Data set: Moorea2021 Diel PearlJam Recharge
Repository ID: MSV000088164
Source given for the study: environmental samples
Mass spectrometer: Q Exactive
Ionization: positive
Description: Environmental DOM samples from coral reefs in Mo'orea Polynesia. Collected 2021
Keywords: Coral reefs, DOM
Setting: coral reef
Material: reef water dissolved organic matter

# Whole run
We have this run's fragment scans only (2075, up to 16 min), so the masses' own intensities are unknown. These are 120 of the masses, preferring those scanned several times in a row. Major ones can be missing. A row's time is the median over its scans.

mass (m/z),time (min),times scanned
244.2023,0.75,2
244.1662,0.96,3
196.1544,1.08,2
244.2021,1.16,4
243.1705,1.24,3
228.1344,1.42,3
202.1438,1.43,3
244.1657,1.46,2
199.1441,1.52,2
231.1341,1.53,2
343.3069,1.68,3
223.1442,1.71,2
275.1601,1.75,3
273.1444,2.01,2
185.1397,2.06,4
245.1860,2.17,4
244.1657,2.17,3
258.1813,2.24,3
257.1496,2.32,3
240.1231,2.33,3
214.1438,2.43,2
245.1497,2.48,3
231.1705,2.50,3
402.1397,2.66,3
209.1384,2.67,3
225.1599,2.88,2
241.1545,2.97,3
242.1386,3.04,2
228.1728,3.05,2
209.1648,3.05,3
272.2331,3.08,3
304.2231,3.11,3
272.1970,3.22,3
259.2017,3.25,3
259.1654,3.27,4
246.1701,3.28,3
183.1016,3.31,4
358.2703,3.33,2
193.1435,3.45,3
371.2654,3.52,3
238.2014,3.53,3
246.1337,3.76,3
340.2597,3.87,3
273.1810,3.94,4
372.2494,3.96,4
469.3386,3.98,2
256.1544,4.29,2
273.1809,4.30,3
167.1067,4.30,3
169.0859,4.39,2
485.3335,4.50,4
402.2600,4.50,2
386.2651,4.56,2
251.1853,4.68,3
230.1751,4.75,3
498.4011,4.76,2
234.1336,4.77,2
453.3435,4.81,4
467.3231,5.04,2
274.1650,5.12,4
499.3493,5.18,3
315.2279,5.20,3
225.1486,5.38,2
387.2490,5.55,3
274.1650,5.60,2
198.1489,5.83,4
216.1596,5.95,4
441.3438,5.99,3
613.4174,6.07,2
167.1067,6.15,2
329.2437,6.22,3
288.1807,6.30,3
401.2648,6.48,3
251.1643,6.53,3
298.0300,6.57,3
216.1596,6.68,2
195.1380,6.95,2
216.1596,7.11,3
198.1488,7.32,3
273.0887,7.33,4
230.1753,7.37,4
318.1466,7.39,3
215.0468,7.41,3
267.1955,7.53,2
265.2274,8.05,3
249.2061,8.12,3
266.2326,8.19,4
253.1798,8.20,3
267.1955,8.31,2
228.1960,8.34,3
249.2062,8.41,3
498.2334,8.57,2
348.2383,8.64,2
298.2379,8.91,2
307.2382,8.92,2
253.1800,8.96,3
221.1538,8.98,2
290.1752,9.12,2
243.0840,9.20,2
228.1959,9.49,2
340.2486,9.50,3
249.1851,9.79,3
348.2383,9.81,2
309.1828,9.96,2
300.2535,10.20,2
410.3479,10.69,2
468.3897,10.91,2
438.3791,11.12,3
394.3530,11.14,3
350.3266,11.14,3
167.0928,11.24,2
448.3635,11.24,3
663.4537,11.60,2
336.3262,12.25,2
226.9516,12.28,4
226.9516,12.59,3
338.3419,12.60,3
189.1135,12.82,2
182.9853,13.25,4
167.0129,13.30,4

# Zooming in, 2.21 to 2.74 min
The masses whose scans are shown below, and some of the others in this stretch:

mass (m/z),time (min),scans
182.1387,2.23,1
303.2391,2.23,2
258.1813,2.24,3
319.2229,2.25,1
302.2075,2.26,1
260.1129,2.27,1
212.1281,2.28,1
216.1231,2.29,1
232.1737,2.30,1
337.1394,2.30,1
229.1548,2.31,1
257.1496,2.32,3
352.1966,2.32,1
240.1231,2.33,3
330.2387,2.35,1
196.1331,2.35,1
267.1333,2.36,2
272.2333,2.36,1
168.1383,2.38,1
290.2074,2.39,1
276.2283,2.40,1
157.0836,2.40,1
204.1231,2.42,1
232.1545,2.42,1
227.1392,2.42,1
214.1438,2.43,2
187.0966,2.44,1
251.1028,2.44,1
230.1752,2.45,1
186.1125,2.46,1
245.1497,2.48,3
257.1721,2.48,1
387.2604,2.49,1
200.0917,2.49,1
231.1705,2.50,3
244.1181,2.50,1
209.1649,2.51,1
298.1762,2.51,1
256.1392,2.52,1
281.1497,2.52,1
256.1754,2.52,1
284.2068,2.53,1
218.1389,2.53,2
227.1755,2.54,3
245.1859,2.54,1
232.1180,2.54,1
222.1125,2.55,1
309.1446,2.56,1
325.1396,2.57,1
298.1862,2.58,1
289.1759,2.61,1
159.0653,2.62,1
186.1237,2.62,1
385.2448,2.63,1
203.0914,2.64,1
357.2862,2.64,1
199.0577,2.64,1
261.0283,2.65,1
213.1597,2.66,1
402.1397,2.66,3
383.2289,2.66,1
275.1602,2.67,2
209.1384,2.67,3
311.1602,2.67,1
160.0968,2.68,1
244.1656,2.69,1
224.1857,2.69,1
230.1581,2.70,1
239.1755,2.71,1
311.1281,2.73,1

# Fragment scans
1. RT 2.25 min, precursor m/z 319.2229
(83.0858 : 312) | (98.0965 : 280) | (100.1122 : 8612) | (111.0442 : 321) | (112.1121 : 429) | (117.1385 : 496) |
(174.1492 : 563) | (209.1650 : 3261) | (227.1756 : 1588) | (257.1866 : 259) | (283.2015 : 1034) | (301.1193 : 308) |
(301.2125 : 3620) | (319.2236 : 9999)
C15H31N2O5+; most likely C15H30N2O5 as [M+H]+. No structure assigned. Likely class: Fatty Acyls.
Possible structures for C15H30N2O5 [M+H]+ (probability): 13% NCCCCCCNC(=O)CCCCC(=O)OCC(O)CO (in silico) | 87% other
Peaks: 100.1122 C6H14N+ | 112.1121 C7H14N+ | 117.1385 C6H17N2+ | 174.1492 C9H20NO2+ | 209.1650 C12H21N2O+ | 227.1756 C12H23N2O2+ | 283.2015 C15H27N2O3+ | 301.2125 C15H29N2O4+ | 319.2236 C15H31N2O5+ precursor

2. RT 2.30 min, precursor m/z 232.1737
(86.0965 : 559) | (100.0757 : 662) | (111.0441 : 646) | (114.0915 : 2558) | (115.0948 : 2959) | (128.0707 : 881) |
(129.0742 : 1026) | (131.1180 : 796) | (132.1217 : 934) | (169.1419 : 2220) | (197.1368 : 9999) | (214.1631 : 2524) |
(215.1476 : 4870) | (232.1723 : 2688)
Composition C11H23N2O3+; not identified further. The selected precursor is its M+1 isotope peak.

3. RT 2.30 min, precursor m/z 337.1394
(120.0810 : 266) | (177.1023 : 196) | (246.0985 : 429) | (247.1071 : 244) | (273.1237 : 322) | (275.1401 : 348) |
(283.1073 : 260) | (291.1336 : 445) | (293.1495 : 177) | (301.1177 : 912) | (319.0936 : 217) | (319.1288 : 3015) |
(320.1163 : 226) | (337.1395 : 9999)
C16H21N2O6+; most likely C16H20N2O6 as [M+H]+. No structure assigned.
Peaks: 120.0810 C8H10N+ | 177.1023 C10H13N2O+ | 247.1071 C13H15N2O3+ | 273.1237 C15H17N2O3+ | 275.1401 C15H19N2O3+ | 283.1073 C16H15N2O3+ | 291.1336 C15H19N2O4+ | 293.1495 C15H21N2O4+ | 301.1177 C16H17N2O4+ | 319.1288 C16H19N2O5+ | 337.1395 C16H21N2O6+ precursor

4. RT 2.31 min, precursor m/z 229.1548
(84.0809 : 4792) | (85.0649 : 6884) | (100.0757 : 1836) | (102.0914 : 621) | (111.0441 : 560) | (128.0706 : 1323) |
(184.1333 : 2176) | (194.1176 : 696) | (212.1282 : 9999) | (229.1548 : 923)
Composition C11H21N2O3+; not identified further.
Peaks: 84.0809 C5H10N+ | 85.0649 C5H9O+ | 100.0757 C5H10NO+ | 102.0914 C5H12NO+ | 111.0441 C6H7O2+ | 128.0706 C6H10NO2+ | 184.1333 C10H18NO2+ | 194.1176 C11H16NO2+ | 212.1282 C11H18NO3+ | 229.1548 C11H21N2O3+ precursor

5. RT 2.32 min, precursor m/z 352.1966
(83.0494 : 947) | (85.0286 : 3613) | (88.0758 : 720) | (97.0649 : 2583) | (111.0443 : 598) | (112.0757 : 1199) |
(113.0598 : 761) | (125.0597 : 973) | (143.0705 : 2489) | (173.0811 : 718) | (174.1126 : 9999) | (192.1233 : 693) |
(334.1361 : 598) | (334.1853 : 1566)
Tentative composition C15H30NO8+.
Peaks: 83.0494 C5H7O+ | 85.0286 C4H5O2+ | 88.0758 C4H10NO+ | 97.0649 C6H9O+ | 111.0443 C6H7O2+ | 112.0757 C6H10NO+ | 113.0598 C6H9O2+ | 125.0597 C7H9O2+ | 143.0705 C7H11O3+ | 173.0811 C8H13O4+ | 174.1126 C8H16NO3+ | 192.1233 C8H18NO4+ | 334.1853 C15H28NO7+

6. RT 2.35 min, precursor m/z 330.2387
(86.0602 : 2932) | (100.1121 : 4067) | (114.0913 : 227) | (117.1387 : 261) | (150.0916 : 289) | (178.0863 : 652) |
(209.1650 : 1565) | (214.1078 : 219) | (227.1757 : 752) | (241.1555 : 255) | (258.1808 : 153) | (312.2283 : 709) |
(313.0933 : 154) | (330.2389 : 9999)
Composition C16H32N3O4+; not identified further.
Peaks: 86.0602 C4H8NO+ | 100.1121 C6H14N+ | 114.0913 C6H12NO+ | 117.1387 C6H17N2+ | 150.0916 C9H12NO+ | 178.0863 C10H12NO2+ | 209.1650 C12H21N2O+ | 214.1078 C10H16NO4+ | 227.1757 C12H23N2O2+ | 241.1555 C12H21N2O3+ | 312.2283 C16H30N3O3+ | 330.2389 C16H32N3O4+ precursor

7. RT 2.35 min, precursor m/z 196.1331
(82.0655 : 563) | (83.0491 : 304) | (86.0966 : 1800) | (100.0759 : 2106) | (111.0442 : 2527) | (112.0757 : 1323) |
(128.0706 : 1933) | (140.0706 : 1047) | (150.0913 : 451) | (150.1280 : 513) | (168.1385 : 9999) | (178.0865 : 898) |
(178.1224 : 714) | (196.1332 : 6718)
Composition C11H18NO2+; not identified further. Possibly formed in the source.
Peaks: 82.0655 C5H8N+ | 86.0966 C5H12N+ | 100.0759 C5H10NO+ | 111.0442 C6H7O2+ | 112.0757 C6H10NO+ | 128.0706 C6H10NO2+ | 140.0706 C7H10NO2+ | 150.0913 C9H12NO+ | 150.1280 C10H16N+ | 168.1385 C10H18NO+ | 178.1224 C11H16NO+ | 196.1332 C11H18NO2+ precursor

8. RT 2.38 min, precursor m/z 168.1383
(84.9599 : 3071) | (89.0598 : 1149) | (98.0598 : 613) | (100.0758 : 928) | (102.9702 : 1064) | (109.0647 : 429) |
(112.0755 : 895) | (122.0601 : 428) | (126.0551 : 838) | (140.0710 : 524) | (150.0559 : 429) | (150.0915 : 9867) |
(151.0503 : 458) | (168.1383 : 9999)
Tentative composition C10H18NO+.

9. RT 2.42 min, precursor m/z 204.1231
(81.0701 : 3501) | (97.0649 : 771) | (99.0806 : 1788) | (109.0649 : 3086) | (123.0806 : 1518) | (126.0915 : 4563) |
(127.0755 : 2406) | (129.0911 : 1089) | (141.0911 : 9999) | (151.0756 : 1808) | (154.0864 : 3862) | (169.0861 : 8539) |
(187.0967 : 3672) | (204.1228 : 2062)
Composition C9H18NO4+; not identified further.
Peaks: 81.0701 C6H9+ | 97.0649 C6H9O+ | 99.0806 C6H11O+ | 109.0649 C7H9O+ | 123.0806 C8H11O+ | 127.0755 C7H11O2+ | 129.0911 C7H13O2+ | 141.0911 C8H13O2+ | 151.0756 C9H11O2+ | 154.0864 C8H12NO2+ | 169.0861 C9H13O3+ | 187.0967 C9H15O4+ | 204.1228 C9H18NO4+ precursor

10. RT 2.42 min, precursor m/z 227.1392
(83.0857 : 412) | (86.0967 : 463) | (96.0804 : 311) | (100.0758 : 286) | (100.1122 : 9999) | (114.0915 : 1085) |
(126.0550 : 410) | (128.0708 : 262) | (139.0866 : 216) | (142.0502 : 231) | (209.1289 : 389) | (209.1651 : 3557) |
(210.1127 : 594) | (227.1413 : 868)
C11H19N2O3+; most likely C11H18N2O3 as [M+H]+. No structure assigned.
Peaks: 83.0857 C6H11+ | 86.0967 C5H12N+ | 100.1122 C6H14N+ | 114.0915 C6H12NO+ | 126.0550 C6H8NO2+ | 210.1127 C11H16NO3+ | 227.1413 C11H19N2O3+ precursor

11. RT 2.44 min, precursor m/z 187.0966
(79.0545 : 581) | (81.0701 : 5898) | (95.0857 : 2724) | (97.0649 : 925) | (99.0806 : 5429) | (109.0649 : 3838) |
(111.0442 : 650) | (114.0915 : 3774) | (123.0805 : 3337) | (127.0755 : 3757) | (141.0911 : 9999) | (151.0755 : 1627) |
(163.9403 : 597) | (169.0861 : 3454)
C9H15O4+; most likely C9H14O4 as [M+H]+. No structure assigned.
Peaks: 79.0545 C6H7+ | 81.0701 C6H9+ | 95.0857 C7H11+ | 97.0649 C6H9O+ | 99.0806 C6H11O+ | 109.0649 C7H9O+ | 111.0442 C6H7O2+ | 123.0805 C8H11O+ | 127.0755 C7H11O2+ | 141.0911 C8H13O2+ | 151.0755 C9H11O2+ | 169.0861 C9H13O3+

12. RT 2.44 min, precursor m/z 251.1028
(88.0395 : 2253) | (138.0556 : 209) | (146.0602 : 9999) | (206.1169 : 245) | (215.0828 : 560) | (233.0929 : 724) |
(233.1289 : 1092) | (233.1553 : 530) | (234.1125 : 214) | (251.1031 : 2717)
C12H15N2O4+; most likely C12H14N2O4 as [M+H]+. No structure assigned.
Possible structures for C12H14N2O4 [M+H]+ (probability): 10% COC(=O)C(N)CC1(O)C(=O)Nc2ccccc21 (in silico) | 90% other
Peaks: 88.0395 C3H6NO2+ | 146.0602 C9H8NO+ | 233.0929 C12H13N2O3+ | 251.1031 C12H15N2O4+ precursor

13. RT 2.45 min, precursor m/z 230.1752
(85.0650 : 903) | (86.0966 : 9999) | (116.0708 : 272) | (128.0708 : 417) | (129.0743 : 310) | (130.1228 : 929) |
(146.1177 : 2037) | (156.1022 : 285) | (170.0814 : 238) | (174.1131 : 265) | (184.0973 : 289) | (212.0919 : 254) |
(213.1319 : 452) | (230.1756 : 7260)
Composition C12H24NO3+; not identified further.
Peaks: 85.0650 C5H9O+ | 86.0966 C5H12N+ | 128.0708 C6H10NO2+ | 130.1228 C7H16NO+ | 146.1177 C7H16NO2+ | 230.1756 C12H24NO3+ precursor

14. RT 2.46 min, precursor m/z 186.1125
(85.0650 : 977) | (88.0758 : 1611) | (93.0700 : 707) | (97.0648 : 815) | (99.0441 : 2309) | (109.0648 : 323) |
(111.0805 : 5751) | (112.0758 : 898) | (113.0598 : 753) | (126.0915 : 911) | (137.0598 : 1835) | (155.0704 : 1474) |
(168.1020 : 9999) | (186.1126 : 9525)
Composition C9H16NO3+; not identified further.
Peaks: 85.0650 C5H9O+ | 88.0758 C4H10NO+ | 93.0700 C7H9+ | 97.0648 C6H9O+ | 99.0441 C5H7O2+ | 111.0805 C7H11O+ | 112.0758 C6H10NO+ | 113.0598 C6H9O2+ | 126.0915 C7H12NO+ | 137.0598 C8H9O2+ | 155.0704 C8H11O3+ | 168.1020 C9H14NO2+ | 186.1126 C9H16NO3+ precursor

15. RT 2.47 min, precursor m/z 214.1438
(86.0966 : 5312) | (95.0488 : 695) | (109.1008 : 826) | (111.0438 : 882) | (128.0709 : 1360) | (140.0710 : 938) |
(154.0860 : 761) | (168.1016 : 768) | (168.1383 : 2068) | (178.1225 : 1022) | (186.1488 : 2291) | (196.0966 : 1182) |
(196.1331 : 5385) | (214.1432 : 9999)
Composition C11H20NO3+; not identified further.
Peaks: 86.0966 C5H12N+ | 95.0488 C6H7O+ | 109.1008 C8H13+ | 111.0438 C6H7O2+ | 128.0709 C6H10NO2+ | 140.0710 C7H10NO2+ | 154.0860 C8H12NO2+ | 168.1016 C9H14NO2+ | 168.1383 C10H18NO+ | 178.1225 C11H16NO+ | 186.1488 C10H20NO2+ | 196.1331 C11H18NO2+ | 214.1432 C11H20NO3+ precursor

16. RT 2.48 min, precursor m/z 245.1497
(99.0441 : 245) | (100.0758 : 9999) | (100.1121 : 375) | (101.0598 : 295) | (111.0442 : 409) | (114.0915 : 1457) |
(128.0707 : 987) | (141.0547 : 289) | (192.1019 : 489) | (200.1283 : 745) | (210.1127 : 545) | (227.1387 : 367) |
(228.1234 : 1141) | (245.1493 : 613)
C11H21N2O4+; most likely C11H20N2O4 as [M+H]+. No structure assigned.
Peaks: 100.0758 C5H10NO+ | 111.0442 C6H7O2+ | 114.0915 C6H12NO+ | 128.0707 C6H10NO2+ | 192.1019 C11H14NO2+ | 200.1283 C10H18NO3+ | 210.1127 C11H16NO3+ | 228.1234 C11H18NO4+ | 245.1493 C11H21N2O4+ precursor

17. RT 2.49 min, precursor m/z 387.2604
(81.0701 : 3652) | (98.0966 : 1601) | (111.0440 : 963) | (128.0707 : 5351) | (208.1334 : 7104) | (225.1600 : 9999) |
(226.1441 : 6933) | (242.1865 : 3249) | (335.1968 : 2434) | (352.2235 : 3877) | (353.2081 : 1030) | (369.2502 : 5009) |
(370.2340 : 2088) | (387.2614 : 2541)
C18H35N4O5+; most likely C18H34N4O5 as [M+H]+. No structure assigned.
Peaks: 81.0701 C6H9+ | 98.0966 C6H12N+ | 111.0440 C6H7O2+ | 128.0707 C6H10NO2+ | 208.1334 C12H18NO2+ | 225.1600 C12H21N2O2+ | 226.1441 C12H20NO3+ | 242.1865 C12H24N3O2+ | 352.2235 C18H30N3O4+ | 369.2502 C18H33N4O4+ | 370.2340 C18H32N3O5+ | 387.2614 C18H35N4O5+ precursor

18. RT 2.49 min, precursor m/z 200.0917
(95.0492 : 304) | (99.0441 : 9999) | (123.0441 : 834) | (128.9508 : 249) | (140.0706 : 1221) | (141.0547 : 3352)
Composition C9H14NO4+; not identified further.
Peaks: 99.0441 C5H7O2+ | 123.0441 C7H7O2+ | 140.0706 C7H10NO2+ | 141.0547 C7H9O3+

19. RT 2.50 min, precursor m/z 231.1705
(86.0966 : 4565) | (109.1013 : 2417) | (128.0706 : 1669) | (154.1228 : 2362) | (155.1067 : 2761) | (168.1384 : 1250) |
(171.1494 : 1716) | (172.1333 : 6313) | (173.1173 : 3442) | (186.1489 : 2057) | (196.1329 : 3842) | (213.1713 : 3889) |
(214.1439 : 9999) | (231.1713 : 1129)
C11H23N2O3+; most likely C11H22N2O3 as [M+H]+. No structure assigned.
Peaks: 86.0966 C5H12N+ | 109.1013 C8H13+ | 128.0706 C6H10NO2+ | 154.1228 C9H16NO+ | 155.1067 C9H15O2+ | 168.1384 C10H18NO+ | 171.1494 C9H19N2O+ | 172.1333 C9H18NO2+ | 173.1173 C9H17O3+ | 186.1489 C10H20NO2+ | 196.1329 C11H18NO2+ | 214.1439 C11H20NO3+ | 231.1713 C11H23N2O3+ precursor

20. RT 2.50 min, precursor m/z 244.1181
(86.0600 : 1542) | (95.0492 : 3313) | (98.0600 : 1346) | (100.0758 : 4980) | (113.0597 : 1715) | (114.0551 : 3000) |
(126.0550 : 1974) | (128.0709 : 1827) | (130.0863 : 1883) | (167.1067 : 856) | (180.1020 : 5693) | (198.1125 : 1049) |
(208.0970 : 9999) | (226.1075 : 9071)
Composition C11H18NO5+; not identified further.
Peaks: 86.0600 C4H8NO+ | 95.0492 C6H7O+ | 98.0600 C5H8NO+ | 100.0758 C5H10NO+ | 113.0597 C6H9O2+ | 114.0551 C5H8NO2+ | 126.0550 C6H8NO2+ | 128.0709 C6H10NO2+ | 130.0863 C6H12NO2+ | 167.1067 C10H15O2+ | 180.1020 C10H14NO2+ | 198.1125 C10H16NO3+ | 208.0970 C11H14NO3+ | 226.1075 C11H16NO4+

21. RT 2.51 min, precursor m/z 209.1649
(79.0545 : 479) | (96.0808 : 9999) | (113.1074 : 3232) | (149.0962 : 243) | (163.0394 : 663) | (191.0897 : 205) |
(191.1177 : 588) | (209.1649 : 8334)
Composition C12H21N2O+; not identified further.
Peaks: 79.0545 C6H7+ | 96.0808 C6H10N+ | 113.1074 C6H13N2+ | 209.1649 C12H21N2O+ precursor

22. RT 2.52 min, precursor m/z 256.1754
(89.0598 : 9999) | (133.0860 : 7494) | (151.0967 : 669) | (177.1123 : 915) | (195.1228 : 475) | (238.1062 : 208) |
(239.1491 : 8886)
C10H22O6, seen as [M+NH4]+; assigned to pentaethylene glycol, OCCOCCOCCOCCOCCO. Likely class: Organooxygen compounds.
Possible structures for C10H22O6 [M+NH4]+ (probability): 91% pentaethylene glycol, OCCOCCOCCOCCOCCO | 9% other
Peaks: 89.0598 C4H9O2+ (piece *CCOCCO) | 133.0860 C6H13O3+ (piece *CCOCCOCCO) | 151.0967 C6H15O4+ (piece *OCCOCCOCCO) | 177.1123 C8H17O4+ (piece *CCOCCOCCOCCO) | 195.1228 C8H19O5+ (piece *OCCOCCOCCOCCO) | 239.1491 C10H23O6+

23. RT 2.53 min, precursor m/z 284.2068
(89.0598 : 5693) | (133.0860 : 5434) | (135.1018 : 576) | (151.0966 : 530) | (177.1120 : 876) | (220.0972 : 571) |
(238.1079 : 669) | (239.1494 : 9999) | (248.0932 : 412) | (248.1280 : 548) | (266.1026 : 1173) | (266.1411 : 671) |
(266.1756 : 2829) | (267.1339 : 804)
C12H30NO6+; most likely C12H26O6 as [M+NH4]+. No structure assigned. Likely class: Organooxygen compounds.
Possible structures for C12H26O6 [M+NH4]+ (probability): 41% 3,6,9,12,15-Pentaoxaheptadecan-1-ol, CCOCCOCCOCCOCCOCCO | 59% other
Peaks: 89.0598 C4H9O2+ | 133.0860 C6H13O3+ | 135.1018 C6H15O3+ | 151.0966 C6H15O4+ | 239.1494 C10H23O6+

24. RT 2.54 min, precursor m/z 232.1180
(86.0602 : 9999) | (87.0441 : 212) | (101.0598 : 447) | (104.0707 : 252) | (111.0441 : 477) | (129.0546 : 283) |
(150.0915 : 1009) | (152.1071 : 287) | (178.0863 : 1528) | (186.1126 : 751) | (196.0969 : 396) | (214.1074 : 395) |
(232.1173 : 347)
C10H18NO5+; most likely C10H17NO5 as [M+H]+. No structure assigned. Likely class: Carboxylic acids and derivatives.
Possible structures for C10H17NO5 [M+H]+ (probability): 15% 6-(3-carboxypropylamino)-6-oxohexanoic acid, O=C(O)CCCCC(=O)NCCCC(=O)O (in silico) | 85% other
Peaks: 86.0602 C4H8NO+ | 101.0598 C5H9O2+ | 111.0441 C6H7O2+ | 150.0915 C9H12NO+ | 178.0863 C10H12NO2+ | 186.1126 C9H16NO3+ | 232.1173 C10H18NO5+ precursor

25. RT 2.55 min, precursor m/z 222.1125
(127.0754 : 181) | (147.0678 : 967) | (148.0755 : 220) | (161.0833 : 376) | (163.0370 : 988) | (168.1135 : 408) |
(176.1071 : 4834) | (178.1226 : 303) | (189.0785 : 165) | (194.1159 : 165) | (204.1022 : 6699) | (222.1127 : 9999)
C12H16NO3+; most likely C12H15NO3 as [M+H]+. No structure assigned.
Peaks: 147.0678 C9H9NO+• | 176.1071 C11H14NO+ | 178.1226 C11H16NO+ | 204.1022 C12H14NO2+ | 222.1127 C12H16NO3+ precursor

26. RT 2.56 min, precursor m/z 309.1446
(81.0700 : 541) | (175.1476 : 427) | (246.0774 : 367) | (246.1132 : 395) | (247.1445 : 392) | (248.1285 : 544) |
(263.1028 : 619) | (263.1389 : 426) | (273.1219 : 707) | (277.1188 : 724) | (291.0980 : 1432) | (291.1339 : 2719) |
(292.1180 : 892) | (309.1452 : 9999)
Composition C15H21N2O5+; not identified further.
Peaks: 81.0700 C6H9+ | 175.1476 C13H19+ | 246.1132 C14H16NO3+ | 247.1445 C14H19N2O2+ | 248.1285 C14H18NO3+ | 263.1028 C13H15N2O4+ | 263.1389 C14H19N2O3+ | 277.1188 C14H17N2O4+ | 291.1339 C15H19N2O4+ | 292.1180 C15H18NO5+ | 309.1452 C15H21N2O5+ precursor

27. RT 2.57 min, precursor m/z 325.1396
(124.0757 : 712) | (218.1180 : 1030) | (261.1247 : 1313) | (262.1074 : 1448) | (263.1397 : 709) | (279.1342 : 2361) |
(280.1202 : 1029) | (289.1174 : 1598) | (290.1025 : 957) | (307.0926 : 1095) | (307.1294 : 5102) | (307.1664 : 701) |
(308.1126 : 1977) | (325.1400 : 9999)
Composition C15H21N2O6+; not identified further.
Peaks: 124.0757 C7H10NO+ | 218.1180 C13H16NO2+ | 262.1074 C14H16NO4+ | 263.1397 C14H19N2O3+ | 279.1342 C14H19N2O4+ | 290.1025 C15H16NO5+ | 307.1294 C15H19N2O5+ | 308.1126 C15H18NO6+ | 325.1400 C15H21N2O6+ precursor

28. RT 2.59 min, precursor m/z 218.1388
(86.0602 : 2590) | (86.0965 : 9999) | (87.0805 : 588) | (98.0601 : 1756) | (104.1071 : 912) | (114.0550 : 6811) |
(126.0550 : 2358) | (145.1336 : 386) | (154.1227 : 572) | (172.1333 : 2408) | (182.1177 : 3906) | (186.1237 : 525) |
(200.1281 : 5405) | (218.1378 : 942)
Composition C10H20NO4+; not identified further.
Peaks: 86.0602 C4H8NO+ | 86.0965 C5H12N+ | 87.0805 C5H11O+ | 98.0601 C5H8NO+ | 104.1071 C5H14NO+ | 114.0550 C5H8NO2+ | 154.1227 C9H16NO+ | 172.1333 C9H18NO2+ | 182.1177 C10H16NO2+ | 200.1281 C10H18NO3+ | 218.1378 C10H20NO4+ precursor

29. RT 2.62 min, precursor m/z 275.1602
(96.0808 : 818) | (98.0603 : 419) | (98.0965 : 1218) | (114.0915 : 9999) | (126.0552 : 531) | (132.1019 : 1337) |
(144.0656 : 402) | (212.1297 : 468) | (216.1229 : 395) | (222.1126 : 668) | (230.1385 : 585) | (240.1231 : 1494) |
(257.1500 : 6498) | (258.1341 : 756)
C12H23N2O5+; most likely C12H22N2O5 as [M+H]+. No structure assigned.
Peaks: 96.0808 C6H10N+ | 98.0603 C5H8NO+ | 98.0965 C6H12N+ | 114.0915 C6H12NO+ | 126.0552 C6H8NO2+ | 132.1019 C6H14NO2+ | 144.0656 C6H10NO3+ | 222.1126 C12H16NO3+ | 230.1385 C11H20NO4+ | 240.1231 C12H18NO4+ | 257.1500 C12H21N2O4+ | 258.1341 C12H20NO5+

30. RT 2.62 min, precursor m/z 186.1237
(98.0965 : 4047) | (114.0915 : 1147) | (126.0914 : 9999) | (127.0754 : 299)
C8H16N3O2+; most likely C8H15N3O2 as [M+H]+. No structure assigned.
Peaks: 98.0965 C6H12N+ | 114.0915 C6H12NO+ | 126.0914 C7H12NO+

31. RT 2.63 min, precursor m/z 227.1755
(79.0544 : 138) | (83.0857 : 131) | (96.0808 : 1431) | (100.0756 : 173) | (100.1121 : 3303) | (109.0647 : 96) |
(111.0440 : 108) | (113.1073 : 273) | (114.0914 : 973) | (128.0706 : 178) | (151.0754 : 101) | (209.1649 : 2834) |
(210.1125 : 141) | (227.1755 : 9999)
Composition C12H23N2O2+; not identified further.
Peaks: 79.0544 C6H7+ | 96.0808 C6H10N+ | 100.0756 C5H10NO+ | 100.1121 C6H14N+ | 113.1073 C6H13N2+ | 114.0914 C6H12NO+ | 128.0706 C6H10NO2+ | 209.1649 C12H21N2O+ | 227.1755 C12H23N2O2+ precursor

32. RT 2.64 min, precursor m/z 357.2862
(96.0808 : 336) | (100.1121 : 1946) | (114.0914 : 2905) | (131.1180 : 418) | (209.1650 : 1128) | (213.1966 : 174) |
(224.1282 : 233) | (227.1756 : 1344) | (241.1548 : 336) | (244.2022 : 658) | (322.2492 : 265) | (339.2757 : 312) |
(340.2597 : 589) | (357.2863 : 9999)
C18H37N4O3+; most likely C18H36N4O3 as [M+H]+. No structure assigned.
Peaks: 96.0808 C6H10N+ | 100.1121 C6H14N+ | 114.0914 C6H12NO+ | 131.1180 C6H15N2O+ | 209.1650 C12H21N2O+ | 213.1966 C12H25N2O+ | 227.1756 C12H23N2O2+ | 241.1548 C12H21N2O3+ | 244.2022 C12H26N3O2+ | 322.2492 C18H32N3O2+ | 339.2757 C18H35N4O2+ | 340.2597 C18H34N3O3+ | 357.2863 C18H37N4O3+ precursor

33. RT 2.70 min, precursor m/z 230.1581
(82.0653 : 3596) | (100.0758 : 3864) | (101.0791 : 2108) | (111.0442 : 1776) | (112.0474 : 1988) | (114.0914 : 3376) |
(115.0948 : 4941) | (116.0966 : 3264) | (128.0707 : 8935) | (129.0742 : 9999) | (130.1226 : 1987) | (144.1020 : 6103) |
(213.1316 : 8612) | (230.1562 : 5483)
Composition C11H21N2O3+; not identified further. The selected precursor is its M+1 isotope peak.

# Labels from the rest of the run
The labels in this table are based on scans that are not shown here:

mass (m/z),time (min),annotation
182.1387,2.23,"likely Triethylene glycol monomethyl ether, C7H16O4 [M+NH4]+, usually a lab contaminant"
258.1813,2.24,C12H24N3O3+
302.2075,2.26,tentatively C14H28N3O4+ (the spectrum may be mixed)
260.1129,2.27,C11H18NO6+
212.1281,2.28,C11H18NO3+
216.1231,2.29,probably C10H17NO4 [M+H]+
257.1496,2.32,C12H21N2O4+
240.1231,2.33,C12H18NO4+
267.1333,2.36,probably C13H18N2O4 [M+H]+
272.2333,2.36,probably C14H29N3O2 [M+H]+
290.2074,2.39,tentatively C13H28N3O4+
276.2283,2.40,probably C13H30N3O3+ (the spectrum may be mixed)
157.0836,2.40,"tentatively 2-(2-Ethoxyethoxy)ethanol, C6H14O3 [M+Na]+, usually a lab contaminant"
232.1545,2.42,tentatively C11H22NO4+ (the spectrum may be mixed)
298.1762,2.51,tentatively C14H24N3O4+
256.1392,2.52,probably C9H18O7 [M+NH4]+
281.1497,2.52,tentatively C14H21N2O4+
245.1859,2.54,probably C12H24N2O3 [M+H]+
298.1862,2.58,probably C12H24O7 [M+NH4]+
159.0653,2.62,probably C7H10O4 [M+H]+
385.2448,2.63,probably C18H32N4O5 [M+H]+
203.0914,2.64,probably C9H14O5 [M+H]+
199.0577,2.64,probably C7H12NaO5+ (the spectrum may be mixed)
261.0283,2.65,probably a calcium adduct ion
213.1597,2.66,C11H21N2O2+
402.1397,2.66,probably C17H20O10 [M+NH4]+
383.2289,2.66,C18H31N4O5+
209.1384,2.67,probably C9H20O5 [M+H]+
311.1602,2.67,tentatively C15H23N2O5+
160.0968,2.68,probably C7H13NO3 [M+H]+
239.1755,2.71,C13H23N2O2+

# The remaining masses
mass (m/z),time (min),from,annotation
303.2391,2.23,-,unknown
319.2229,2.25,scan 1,probably C15H30N2O5 [M+H]+
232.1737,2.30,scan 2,perhaps an isotope peak of C11H23N2O3+
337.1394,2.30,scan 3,probably C16H20N2O6 [M+H]+
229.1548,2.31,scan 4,C11H21N2O3+
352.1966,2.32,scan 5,tentatively C15H30NO8+
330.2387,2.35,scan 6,C16H32N3O4+
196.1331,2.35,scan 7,C11H18NO2+
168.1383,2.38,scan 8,tentatively C10H18NO+
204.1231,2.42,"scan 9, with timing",probably [M+NH4]+ of the molecule that gives 187.0966 (C9H14O4)
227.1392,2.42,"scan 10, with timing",probably [M+H-H2O]+ of the molecule that gives 245.1497 (C11H20N2O4)
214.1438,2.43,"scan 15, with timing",probably [M+H-NH3]+ of the molecule that gives 231.1705 (C11H22N2O3)
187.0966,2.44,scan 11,probably C9H14O4 [M+H]+
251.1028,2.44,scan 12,probably C12H14N2O4 [M+H]+
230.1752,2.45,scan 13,C12H24NO3+
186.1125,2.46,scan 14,C9H16NO3+
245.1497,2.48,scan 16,probably C11H20N2O4 [M+H]+
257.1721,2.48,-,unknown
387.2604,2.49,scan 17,probably C18H34N4O5 [M+H]+
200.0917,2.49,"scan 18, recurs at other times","C9H14NO4+ (perhaps background, or a peak's tail)"
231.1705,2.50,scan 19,probably C11H22N2O3 [M+H]+
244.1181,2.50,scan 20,C11H18NO5+
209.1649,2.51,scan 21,C12H21N2O+
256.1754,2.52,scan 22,"pentaethylene glycol, C10H22O6 [M+NH4]+, usually a lab contaminant"
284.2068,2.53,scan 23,probably C12H26O6 [M+NH4]+
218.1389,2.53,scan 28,C10H20NO4+
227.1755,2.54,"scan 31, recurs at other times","C12H23N2O2+ (perhaps background, or a peak's tail)"
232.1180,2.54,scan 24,probably C10H17NO5 [M+H]+
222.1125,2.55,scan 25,probably C12H15NO3 [M+H]+
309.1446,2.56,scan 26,C15H21N2O5+
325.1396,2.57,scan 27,C15H21N2O6+
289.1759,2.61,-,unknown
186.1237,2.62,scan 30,probably C8H15N3O2 [M+H]+
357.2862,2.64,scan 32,probably C18H36N4O3 [M+H]+
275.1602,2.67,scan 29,probably C12H22N2O5 [M+H]+
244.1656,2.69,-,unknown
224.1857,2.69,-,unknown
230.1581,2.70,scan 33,perhaps an isotope peak of C11H21N2O3+
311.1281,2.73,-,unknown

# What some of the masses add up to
- At 2.44 min, 2 masses probably come from one molecule, C9H14O4: 187.0966 [M+H]+ and 204.1231 [M+NH4]+.
- At 2.48 min, 2 masses probably come from one molecule, C11H20N2O4: 245.1497 [M+H]+ and 227.1392 [M+H-H2O]+.
- At 2.50 min, 2 masses probably come from one molecule, C11H22N2O3: 231.1705 [M+H]+ and 214.1438 [M+H-NH3]+.